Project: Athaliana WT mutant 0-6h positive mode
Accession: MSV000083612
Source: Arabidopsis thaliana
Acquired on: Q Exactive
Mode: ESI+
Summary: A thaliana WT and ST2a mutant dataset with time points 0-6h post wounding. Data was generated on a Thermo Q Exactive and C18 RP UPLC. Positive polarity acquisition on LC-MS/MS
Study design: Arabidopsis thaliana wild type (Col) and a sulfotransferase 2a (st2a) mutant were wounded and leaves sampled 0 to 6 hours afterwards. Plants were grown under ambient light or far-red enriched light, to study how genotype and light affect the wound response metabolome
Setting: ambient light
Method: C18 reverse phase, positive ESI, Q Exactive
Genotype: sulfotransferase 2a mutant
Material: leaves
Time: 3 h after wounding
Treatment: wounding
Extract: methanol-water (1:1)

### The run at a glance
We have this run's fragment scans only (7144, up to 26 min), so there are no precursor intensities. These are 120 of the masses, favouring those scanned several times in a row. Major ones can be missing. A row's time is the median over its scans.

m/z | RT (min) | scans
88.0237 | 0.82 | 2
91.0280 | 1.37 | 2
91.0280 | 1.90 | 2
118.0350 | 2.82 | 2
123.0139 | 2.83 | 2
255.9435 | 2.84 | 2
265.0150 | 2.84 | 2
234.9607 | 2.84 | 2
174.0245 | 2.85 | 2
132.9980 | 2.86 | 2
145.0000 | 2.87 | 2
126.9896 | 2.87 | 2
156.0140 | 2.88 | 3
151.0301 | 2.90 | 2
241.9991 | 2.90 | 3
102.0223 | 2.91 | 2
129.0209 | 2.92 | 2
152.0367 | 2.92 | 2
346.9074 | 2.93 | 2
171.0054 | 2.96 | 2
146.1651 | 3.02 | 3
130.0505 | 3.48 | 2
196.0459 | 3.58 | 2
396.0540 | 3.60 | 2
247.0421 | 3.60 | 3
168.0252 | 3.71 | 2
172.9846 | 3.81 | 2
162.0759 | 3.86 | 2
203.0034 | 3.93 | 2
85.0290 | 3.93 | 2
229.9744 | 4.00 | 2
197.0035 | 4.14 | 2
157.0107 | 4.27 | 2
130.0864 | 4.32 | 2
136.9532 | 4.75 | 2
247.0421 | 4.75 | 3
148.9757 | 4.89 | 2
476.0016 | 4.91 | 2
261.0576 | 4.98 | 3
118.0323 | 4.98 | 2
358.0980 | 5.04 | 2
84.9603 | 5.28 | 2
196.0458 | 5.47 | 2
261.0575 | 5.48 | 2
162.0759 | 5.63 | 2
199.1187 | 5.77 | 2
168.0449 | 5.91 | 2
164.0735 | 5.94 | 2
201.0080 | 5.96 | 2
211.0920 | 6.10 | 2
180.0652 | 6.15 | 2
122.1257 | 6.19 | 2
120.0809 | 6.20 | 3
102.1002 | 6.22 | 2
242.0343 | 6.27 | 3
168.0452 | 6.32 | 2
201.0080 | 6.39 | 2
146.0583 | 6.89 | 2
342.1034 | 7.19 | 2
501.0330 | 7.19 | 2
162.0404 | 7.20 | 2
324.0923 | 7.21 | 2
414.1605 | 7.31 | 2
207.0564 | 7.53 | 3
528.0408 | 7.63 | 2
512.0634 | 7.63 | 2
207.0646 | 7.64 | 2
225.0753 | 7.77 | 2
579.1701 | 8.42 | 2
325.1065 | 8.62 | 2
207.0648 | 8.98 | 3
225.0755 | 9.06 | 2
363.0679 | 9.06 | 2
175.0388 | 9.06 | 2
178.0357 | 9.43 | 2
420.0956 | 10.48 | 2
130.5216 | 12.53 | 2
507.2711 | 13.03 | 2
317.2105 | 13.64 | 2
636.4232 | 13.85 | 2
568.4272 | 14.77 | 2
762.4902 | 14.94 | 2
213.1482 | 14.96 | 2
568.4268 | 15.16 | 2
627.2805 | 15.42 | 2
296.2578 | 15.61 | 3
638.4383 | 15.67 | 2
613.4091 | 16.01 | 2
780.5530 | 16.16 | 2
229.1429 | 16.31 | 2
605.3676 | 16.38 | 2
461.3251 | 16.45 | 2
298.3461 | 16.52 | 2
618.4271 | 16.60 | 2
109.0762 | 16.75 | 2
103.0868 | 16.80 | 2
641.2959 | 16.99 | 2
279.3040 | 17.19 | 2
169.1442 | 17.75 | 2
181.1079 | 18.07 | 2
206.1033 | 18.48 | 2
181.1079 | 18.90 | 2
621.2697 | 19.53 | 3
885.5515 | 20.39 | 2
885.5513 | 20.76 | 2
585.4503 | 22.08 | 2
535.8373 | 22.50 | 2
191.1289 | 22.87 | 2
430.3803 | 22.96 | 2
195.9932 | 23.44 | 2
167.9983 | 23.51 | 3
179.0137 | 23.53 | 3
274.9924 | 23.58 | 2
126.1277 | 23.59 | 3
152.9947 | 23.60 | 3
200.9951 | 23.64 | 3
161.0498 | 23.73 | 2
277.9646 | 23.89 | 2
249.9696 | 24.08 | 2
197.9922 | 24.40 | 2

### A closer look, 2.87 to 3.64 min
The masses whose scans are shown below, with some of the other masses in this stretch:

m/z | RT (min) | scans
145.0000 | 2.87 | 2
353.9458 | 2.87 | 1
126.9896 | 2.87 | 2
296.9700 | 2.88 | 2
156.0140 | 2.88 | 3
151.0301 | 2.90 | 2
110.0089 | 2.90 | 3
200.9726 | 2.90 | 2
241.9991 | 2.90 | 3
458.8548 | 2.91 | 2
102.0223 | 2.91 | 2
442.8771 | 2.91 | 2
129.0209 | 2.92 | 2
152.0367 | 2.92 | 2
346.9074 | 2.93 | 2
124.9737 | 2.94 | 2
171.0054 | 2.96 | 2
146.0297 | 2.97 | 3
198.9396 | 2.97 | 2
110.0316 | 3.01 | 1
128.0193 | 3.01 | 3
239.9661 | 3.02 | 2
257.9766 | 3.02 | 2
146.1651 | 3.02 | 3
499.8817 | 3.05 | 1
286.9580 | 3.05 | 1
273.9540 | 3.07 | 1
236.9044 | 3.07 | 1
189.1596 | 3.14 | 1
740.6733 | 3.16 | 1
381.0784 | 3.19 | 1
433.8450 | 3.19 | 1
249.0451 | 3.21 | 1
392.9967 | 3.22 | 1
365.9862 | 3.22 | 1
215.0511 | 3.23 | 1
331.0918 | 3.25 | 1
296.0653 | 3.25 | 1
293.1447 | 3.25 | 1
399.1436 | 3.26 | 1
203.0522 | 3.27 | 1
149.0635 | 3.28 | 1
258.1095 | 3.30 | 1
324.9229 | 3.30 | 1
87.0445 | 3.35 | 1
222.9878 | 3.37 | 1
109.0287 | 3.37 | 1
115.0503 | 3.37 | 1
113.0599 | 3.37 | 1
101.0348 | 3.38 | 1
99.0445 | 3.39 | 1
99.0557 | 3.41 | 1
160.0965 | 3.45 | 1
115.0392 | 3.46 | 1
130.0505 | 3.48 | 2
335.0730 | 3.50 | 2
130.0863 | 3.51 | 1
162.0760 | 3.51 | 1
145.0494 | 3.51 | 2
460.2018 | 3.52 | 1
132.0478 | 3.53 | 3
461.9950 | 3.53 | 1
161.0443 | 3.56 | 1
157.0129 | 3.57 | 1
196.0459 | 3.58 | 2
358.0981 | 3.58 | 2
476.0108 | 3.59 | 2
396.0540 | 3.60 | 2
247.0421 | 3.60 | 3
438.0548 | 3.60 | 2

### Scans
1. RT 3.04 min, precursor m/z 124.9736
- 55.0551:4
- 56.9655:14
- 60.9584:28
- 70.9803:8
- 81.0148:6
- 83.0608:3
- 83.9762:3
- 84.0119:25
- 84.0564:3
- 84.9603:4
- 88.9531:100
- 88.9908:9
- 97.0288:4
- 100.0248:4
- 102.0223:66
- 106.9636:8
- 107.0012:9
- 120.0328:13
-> Losses from the precursor: 2 H2O to 88.9531, CH2O2 + H2O to 60.9584.

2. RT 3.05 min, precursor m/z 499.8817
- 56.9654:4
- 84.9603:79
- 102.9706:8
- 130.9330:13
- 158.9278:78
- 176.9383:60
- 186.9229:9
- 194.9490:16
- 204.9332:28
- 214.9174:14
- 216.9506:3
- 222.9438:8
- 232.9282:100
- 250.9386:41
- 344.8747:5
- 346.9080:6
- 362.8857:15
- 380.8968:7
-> Likely inorganic or metal-containing ion.

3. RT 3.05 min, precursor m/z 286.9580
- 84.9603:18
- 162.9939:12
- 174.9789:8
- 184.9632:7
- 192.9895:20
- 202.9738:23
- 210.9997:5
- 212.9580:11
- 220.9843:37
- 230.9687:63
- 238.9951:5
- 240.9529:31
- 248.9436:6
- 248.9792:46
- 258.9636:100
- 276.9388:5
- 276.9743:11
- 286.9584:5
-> Likely inorganic or metal-containing ion.

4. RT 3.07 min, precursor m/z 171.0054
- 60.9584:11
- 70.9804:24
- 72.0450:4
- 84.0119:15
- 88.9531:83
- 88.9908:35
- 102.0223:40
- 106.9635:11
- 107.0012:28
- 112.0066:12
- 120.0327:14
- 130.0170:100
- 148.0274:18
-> Probably not a sample metabolite as such: calcium adduct ion, CaC2H8N2O3Na+.

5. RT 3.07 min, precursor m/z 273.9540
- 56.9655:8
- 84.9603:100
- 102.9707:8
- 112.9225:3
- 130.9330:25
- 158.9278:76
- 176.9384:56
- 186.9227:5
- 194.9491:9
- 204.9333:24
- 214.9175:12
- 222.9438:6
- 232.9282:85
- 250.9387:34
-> Likely inorganic or metal-containing ion.

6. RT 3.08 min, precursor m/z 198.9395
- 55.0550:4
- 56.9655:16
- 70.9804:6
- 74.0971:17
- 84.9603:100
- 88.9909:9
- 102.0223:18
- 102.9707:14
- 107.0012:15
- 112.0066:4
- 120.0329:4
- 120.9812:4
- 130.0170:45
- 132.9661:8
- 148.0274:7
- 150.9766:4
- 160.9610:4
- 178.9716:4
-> Probably not a sample metabolite as such: calcium adduct ion, CaCH3O9+.

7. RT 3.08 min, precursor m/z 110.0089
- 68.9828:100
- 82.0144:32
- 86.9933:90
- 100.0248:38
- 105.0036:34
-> Probably not a sample metabolite as such: magnesium adduct ion, MgC3H4NO2+.

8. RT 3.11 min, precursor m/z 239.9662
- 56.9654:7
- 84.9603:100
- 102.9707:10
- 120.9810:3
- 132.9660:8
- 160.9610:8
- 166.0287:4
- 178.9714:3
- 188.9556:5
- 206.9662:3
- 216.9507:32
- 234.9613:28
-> Likely inorganic or metal-containing ion.

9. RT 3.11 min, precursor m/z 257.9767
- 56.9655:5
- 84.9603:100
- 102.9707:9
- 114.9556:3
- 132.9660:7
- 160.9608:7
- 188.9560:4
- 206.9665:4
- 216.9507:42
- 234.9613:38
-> Likely inorganic or metal-containing ion.

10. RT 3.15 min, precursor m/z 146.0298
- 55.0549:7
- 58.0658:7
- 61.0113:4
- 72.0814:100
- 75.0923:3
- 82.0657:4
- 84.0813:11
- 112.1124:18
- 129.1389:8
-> No confident match or formula.

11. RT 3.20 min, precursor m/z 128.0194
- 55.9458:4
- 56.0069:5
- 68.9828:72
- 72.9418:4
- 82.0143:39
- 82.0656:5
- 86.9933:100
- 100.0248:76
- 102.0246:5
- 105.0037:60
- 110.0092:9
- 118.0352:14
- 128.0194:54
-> Probably not a sample metabolite as such: magnesium adduct ion, MgC3H6NO3+.

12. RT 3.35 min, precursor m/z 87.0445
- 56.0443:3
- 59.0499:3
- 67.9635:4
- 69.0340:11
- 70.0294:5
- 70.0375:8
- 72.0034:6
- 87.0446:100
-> Ion C4H7O2+, likely [M+H]+ of C4H6O2; structure open.

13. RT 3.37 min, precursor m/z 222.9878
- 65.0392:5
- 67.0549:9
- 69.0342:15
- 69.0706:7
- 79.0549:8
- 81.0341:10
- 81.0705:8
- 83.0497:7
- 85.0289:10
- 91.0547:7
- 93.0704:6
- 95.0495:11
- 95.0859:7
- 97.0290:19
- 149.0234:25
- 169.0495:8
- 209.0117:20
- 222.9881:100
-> No confident match or formula.

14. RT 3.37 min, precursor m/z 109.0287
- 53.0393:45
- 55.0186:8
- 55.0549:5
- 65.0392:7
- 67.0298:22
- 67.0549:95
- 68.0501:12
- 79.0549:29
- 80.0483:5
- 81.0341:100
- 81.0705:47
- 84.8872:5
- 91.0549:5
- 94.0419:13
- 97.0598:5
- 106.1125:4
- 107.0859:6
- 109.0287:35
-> Tentative composition C6H5O2+.

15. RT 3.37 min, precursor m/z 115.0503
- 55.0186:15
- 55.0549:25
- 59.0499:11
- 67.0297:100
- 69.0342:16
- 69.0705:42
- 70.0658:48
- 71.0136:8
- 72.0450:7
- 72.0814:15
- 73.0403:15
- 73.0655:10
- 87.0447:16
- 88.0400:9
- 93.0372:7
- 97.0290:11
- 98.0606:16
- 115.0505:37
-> Ion C4H7N2O2+, likely [M+H]+ of C4H6N2O2; structure open.

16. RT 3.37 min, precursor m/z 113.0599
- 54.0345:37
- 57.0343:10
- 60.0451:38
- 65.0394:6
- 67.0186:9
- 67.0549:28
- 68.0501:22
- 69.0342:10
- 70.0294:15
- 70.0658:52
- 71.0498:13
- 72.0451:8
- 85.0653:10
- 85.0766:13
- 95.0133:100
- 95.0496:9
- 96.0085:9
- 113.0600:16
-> Losses from the precursor: C2H2O to 71.0498, CH2O2 to 67.0549. Low-mass fragments fit 95.0496 C6H7O+, 85.0653 C5H9O+, 72.0451 C3H6NO+, 71.0498 C4H7O+, 70.0294 C3H4NO+, 69.0342 C4H5O+, 68.0501 C4H6N+, 67.0549 C5H7+, 67.0186 C4H3O+, 65.0394 C5H5+, 57.0343 C3H5O+, 54.0345 C3H4N+.

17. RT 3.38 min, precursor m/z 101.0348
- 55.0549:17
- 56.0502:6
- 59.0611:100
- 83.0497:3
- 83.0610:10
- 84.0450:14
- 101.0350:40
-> No annotation.

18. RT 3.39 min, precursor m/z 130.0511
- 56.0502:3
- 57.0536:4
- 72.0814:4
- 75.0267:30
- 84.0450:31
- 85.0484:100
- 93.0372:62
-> Losses from the precursor: CH2O2 to 84.0450. Low-mass fragments fit 84.0450 C4H6NO+. Commonly read as 84.0450 (glutamate or glutamine fragment), though other structures fit.

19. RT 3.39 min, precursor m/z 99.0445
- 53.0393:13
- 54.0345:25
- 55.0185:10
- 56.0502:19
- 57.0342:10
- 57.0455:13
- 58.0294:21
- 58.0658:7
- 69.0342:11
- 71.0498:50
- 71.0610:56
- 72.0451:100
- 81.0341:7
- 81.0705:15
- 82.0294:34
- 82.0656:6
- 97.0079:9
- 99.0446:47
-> Ion C5H7O2+, likely [M+H]+ of C5H6O2; structure open.

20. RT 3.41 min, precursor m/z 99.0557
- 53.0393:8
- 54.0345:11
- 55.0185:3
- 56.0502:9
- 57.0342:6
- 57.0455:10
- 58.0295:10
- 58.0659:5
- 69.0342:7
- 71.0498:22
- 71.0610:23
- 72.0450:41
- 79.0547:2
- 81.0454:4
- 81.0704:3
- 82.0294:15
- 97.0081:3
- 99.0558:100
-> Ion C4H7N2O+, likely [M+H]+ of C4H6N2O; structure open.
Ranked candidates for C4H6N2O [M+H]+: 0.05 4H-1,4-oxazin-3-amine, NC1=COC=CN1; 0.05 3-Amino-5-methylisoxazole, Cc1cc(N)no1; 0.90 other
Peak formulas, by exact mass: 54.0345: C3H4N+; 55.0185: C3H3O+; 56.0502: C3H6N+; 57.0342: C3H5O+; 57.0455: C2H5N2+; 58.0295: C2H4NO+; 71.0610: C3H7N2+; 72.0450: C3H6NO+; 81.0454: C4H5N2+; 82.0294: C4H4NO+; 99.0558: precursor

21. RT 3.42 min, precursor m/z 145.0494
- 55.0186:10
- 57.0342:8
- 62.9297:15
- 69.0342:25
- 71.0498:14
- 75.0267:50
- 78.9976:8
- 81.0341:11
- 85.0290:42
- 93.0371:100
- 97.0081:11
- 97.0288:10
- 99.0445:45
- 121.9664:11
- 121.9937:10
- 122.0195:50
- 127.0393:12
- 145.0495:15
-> The ion is C6H9O4+. Some main peaks are unassigned, so the spectrum may be mixed.

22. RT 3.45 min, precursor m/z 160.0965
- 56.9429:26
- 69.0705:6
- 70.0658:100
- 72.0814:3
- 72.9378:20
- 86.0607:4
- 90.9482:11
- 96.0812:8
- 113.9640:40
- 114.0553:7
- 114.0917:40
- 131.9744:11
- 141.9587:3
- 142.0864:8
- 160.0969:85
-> Ion C7H14NO3+, likely [M+H]+ of C7H13NO3; structure open.
Ranked candidates for C7H13NO3 [M+H]+: 0.25 Medicanine, O=C(O)C1CCN1CCCO; 0.06 1-(2-hydroxyethyl)pyrrolidine-2-carboxylic acid, O=C(O)C1CCCN1CCO; 0.05 1-(1-hydroxyethyl)pyrrolidine-2-carboxylic acid, CC(O)N1CCCC1C(=O)O; 0.64 other
Peak formulas, by exact mass: 69.0705: C5H9+; 70.0658: C4H8N+; 86.0607: C4H8NO+; 96.0812: C6H10N+; 114.0553: C5H8NO2+; 114.0917: C6H12NO+; 142.0864: C7H12NO2+; 160.0969: precursor

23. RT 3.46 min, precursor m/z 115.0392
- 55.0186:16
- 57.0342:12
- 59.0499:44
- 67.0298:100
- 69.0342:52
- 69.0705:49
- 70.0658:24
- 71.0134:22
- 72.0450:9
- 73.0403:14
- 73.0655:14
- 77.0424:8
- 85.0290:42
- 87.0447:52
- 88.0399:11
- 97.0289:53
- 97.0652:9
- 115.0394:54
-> Losses from the precursor: H2O to 97.0289, CO to 87.0447, CH2O to 85.0290, CH2O2 to 69.0342. Low-mass fragments fit 97.0289 C5H5O2+, 87.0447 C4H7O2+, 85.0290 C4H5O2+, 73.0403 C2H5N2O+, 71.0134 C3H3O2+, 69.0342 C4H5O+, 67.0298 C3H3N2+, 59.0499 C3H7O+, 57.0342 C3H5O+, 55.0186 C3H3O+.

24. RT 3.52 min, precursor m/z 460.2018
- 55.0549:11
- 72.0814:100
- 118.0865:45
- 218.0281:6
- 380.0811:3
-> Low-mass fragments fit 118.0865 C5H12NO2+, 72.0814 C4H10N+, 55.0549 C4H7+. Ranked ion formulas (unconfirmed): C17H34NO13+, score 0.77; C25H31N3NaO2S+, score 0.11.

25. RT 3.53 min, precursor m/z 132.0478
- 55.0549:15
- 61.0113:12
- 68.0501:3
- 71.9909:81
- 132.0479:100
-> Tentative composition C5H10NOS+. May be an in-source fragment.
Peak formulas, by exact mass: 55.0549: C4H7+; 61.0113: C2H5S+; 71.9909: C2H2NS+; 132.0479: precursor

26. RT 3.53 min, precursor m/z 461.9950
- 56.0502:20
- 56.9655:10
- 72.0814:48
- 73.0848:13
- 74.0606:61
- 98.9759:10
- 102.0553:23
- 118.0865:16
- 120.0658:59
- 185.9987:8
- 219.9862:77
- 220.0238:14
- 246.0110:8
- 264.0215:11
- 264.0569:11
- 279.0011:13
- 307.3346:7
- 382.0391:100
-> Tentatively Glucoiberin, C[S+]([O-])CCCC(=NOS(=O)(=O)O)SC1OC(CO)C(O)C(O)C1O or a related isomer (C11H21NO10S3, [M+K]+).
Ranked candidates for C11H21NO10S3 [M+K]+: 0.25 Glucoiberin, C[S+]([O-])CCCC(=NOS(=O)(=O)O)SC1OC(CO)C(O)C(O)C1O; 0.75 other
Peak formulas, by exact mass: 56.0502: C3H6N+; 72.0814: C4H10N+; 74.0606: C3H8NO+; 98.9759: H3O4S+; 102.0553: C4H8NO2+; 118.0865: C5H12NO2+; 120.0658: C4H10NO3+; 185.9987: C5H9KNO2S+; 219.9862: C4H7KNO7+; 220.0238: C6H15KNOS2+; 246.0110: C5H12NO6S2+; 264.0215: C5H14NO7S2+; 279.0011: C9H11O6S2+; 382.0391: C11H21KNO7S2+

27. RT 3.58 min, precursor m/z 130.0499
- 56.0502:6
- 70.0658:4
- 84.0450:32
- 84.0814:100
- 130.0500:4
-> The ion is C5H8NO3+. Some main peaks are unassigned, so the spectrum may be mixed.

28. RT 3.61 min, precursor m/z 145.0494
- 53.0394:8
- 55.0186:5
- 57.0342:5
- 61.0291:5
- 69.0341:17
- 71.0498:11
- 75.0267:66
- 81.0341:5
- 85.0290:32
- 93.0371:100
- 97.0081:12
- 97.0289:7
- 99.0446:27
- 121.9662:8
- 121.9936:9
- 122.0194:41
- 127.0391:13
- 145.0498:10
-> The ion is C6H9O4+. Some main peaks are unassigned, so the spectrum may be mixed.

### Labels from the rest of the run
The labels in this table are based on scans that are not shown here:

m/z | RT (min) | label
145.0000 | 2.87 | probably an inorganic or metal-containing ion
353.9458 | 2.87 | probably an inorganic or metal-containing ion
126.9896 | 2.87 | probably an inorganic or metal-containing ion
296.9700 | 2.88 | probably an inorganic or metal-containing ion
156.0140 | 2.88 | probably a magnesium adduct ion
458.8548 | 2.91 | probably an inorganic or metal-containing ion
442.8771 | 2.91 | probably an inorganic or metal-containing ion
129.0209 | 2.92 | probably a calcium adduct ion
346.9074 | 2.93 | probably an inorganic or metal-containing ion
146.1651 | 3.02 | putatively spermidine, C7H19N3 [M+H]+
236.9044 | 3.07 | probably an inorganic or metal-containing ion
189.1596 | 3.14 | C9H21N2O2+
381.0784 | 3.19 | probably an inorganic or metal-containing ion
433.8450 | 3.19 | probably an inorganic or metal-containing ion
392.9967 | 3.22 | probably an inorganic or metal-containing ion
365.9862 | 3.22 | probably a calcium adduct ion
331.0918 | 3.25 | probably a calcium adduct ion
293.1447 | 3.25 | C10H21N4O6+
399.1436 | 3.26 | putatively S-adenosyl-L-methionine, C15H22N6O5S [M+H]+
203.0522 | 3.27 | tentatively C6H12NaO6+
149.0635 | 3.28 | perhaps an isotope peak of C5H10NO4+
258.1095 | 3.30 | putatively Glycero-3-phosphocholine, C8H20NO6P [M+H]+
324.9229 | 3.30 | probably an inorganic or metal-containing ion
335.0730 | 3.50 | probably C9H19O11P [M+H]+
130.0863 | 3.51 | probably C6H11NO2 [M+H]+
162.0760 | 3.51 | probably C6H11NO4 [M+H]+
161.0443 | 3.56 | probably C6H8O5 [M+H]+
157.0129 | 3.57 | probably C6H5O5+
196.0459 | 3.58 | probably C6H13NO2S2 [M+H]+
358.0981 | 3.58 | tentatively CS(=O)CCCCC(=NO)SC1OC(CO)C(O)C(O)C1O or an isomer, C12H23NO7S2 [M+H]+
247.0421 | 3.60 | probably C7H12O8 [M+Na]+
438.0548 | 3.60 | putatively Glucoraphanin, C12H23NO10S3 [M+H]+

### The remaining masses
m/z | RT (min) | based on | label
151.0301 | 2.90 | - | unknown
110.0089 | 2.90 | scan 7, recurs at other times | probably a magnesium adduct ion (perhaps background, or a peak's tail)
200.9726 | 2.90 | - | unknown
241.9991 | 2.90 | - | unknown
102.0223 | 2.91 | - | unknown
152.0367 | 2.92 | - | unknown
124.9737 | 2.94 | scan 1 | unknown
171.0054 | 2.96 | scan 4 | probably a calcium adduct ion
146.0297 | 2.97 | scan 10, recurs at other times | unknown (perhaps background, or a peak's tail)
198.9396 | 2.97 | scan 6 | probably a calcium adduct ion
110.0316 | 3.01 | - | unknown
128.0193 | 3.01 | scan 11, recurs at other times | probably a magnesium adduct ion (perhaps background, or a peak's tail)
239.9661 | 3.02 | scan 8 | probably an inorganic or metal-containing ion
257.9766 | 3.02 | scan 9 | probably an inorganic or metal-containing ion
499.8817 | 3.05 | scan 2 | probably an inorganic or metal-containing ion
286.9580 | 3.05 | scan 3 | probably an inorganic or metal-containing ion
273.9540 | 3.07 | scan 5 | probably an inorganic or metal-containing ion
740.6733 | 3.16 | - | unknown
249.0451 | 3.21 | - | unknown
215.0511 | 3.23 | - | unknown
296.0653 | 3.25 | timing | probably [M+K]+ of the molecule that gives 258.1095 (putatively Glycero-3-phosphocholine)
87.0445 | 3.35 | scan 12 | probably C4H6O2 [M+H]+
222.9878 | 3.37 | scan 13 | unknown
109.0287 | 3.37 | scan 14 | tentatively C6H5O2+
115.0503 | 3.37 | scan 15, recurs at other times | probably C4H6N2O2 [M+H]+ (perhaps background, or a peak's tail)
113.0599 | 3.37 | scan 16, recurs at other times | unknown (perhaps background, or a peak's tail)
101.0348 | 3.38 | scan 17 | unknown
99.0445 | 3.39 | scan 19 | probably C5H6O2 [M+H]+
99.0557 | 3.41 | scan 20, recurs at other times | probably C4H6N2O [M+H]+ (perhaps background, or a peak's tail)
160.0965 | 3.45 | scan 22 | probably C7H13NO3 [M+H]+
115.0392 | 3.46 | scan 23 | unknown
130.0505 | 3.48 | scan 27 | probably C5H8NO3+ (the spectrum may be mixed)
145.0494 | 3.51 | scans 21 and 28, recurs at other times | probably C6H9O4+ (the spectrum may be mixed) (perhaps background, or a peak's tail)
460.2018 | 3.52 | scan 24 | unknown
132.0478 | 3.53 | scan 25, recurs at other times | tentatively C5H10NOS+ (perhaps background, or a peak's tail)
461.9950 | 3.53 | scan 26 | tentatively Glucoiberin or an isomer, C11H21NO10S3 [M+K]+
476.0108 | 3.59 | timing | probably [M+K]+ of the molecule that gives 438.0548 (putatively Glucoraphanin)
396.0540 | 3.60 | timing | probably [M+K]+ of the molecule that gives 358.0981 (tentatively CS(=O)CCCCC(=NO)SC1OC(CO)C(O)C(O)C1O or an isomer)

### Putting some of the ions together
- At 3.30 min, 2 masses probably come from one molecule, putatively Glycero-3-phosphocholine (C8H20NO6P): 258.1095 [M+H]+ and 296.0653 [M+K]+.
- At 3.58 min, 2 masses probably come from one molecule, tentatively CS(=O)CCCCC(=NO)SC1OC(CO)C(O)C(O)C1O or an isomer (C12H23NO7S2): 358.0981 [M+H]+ and 396.0540 [M+K]+.
- At 3.60 min, 2 masses probably come from one molecule, putatively Glucoraphanin (C12H23NO10S3): 438.0548 [M+H]+ and 476.0108 [M+K]+.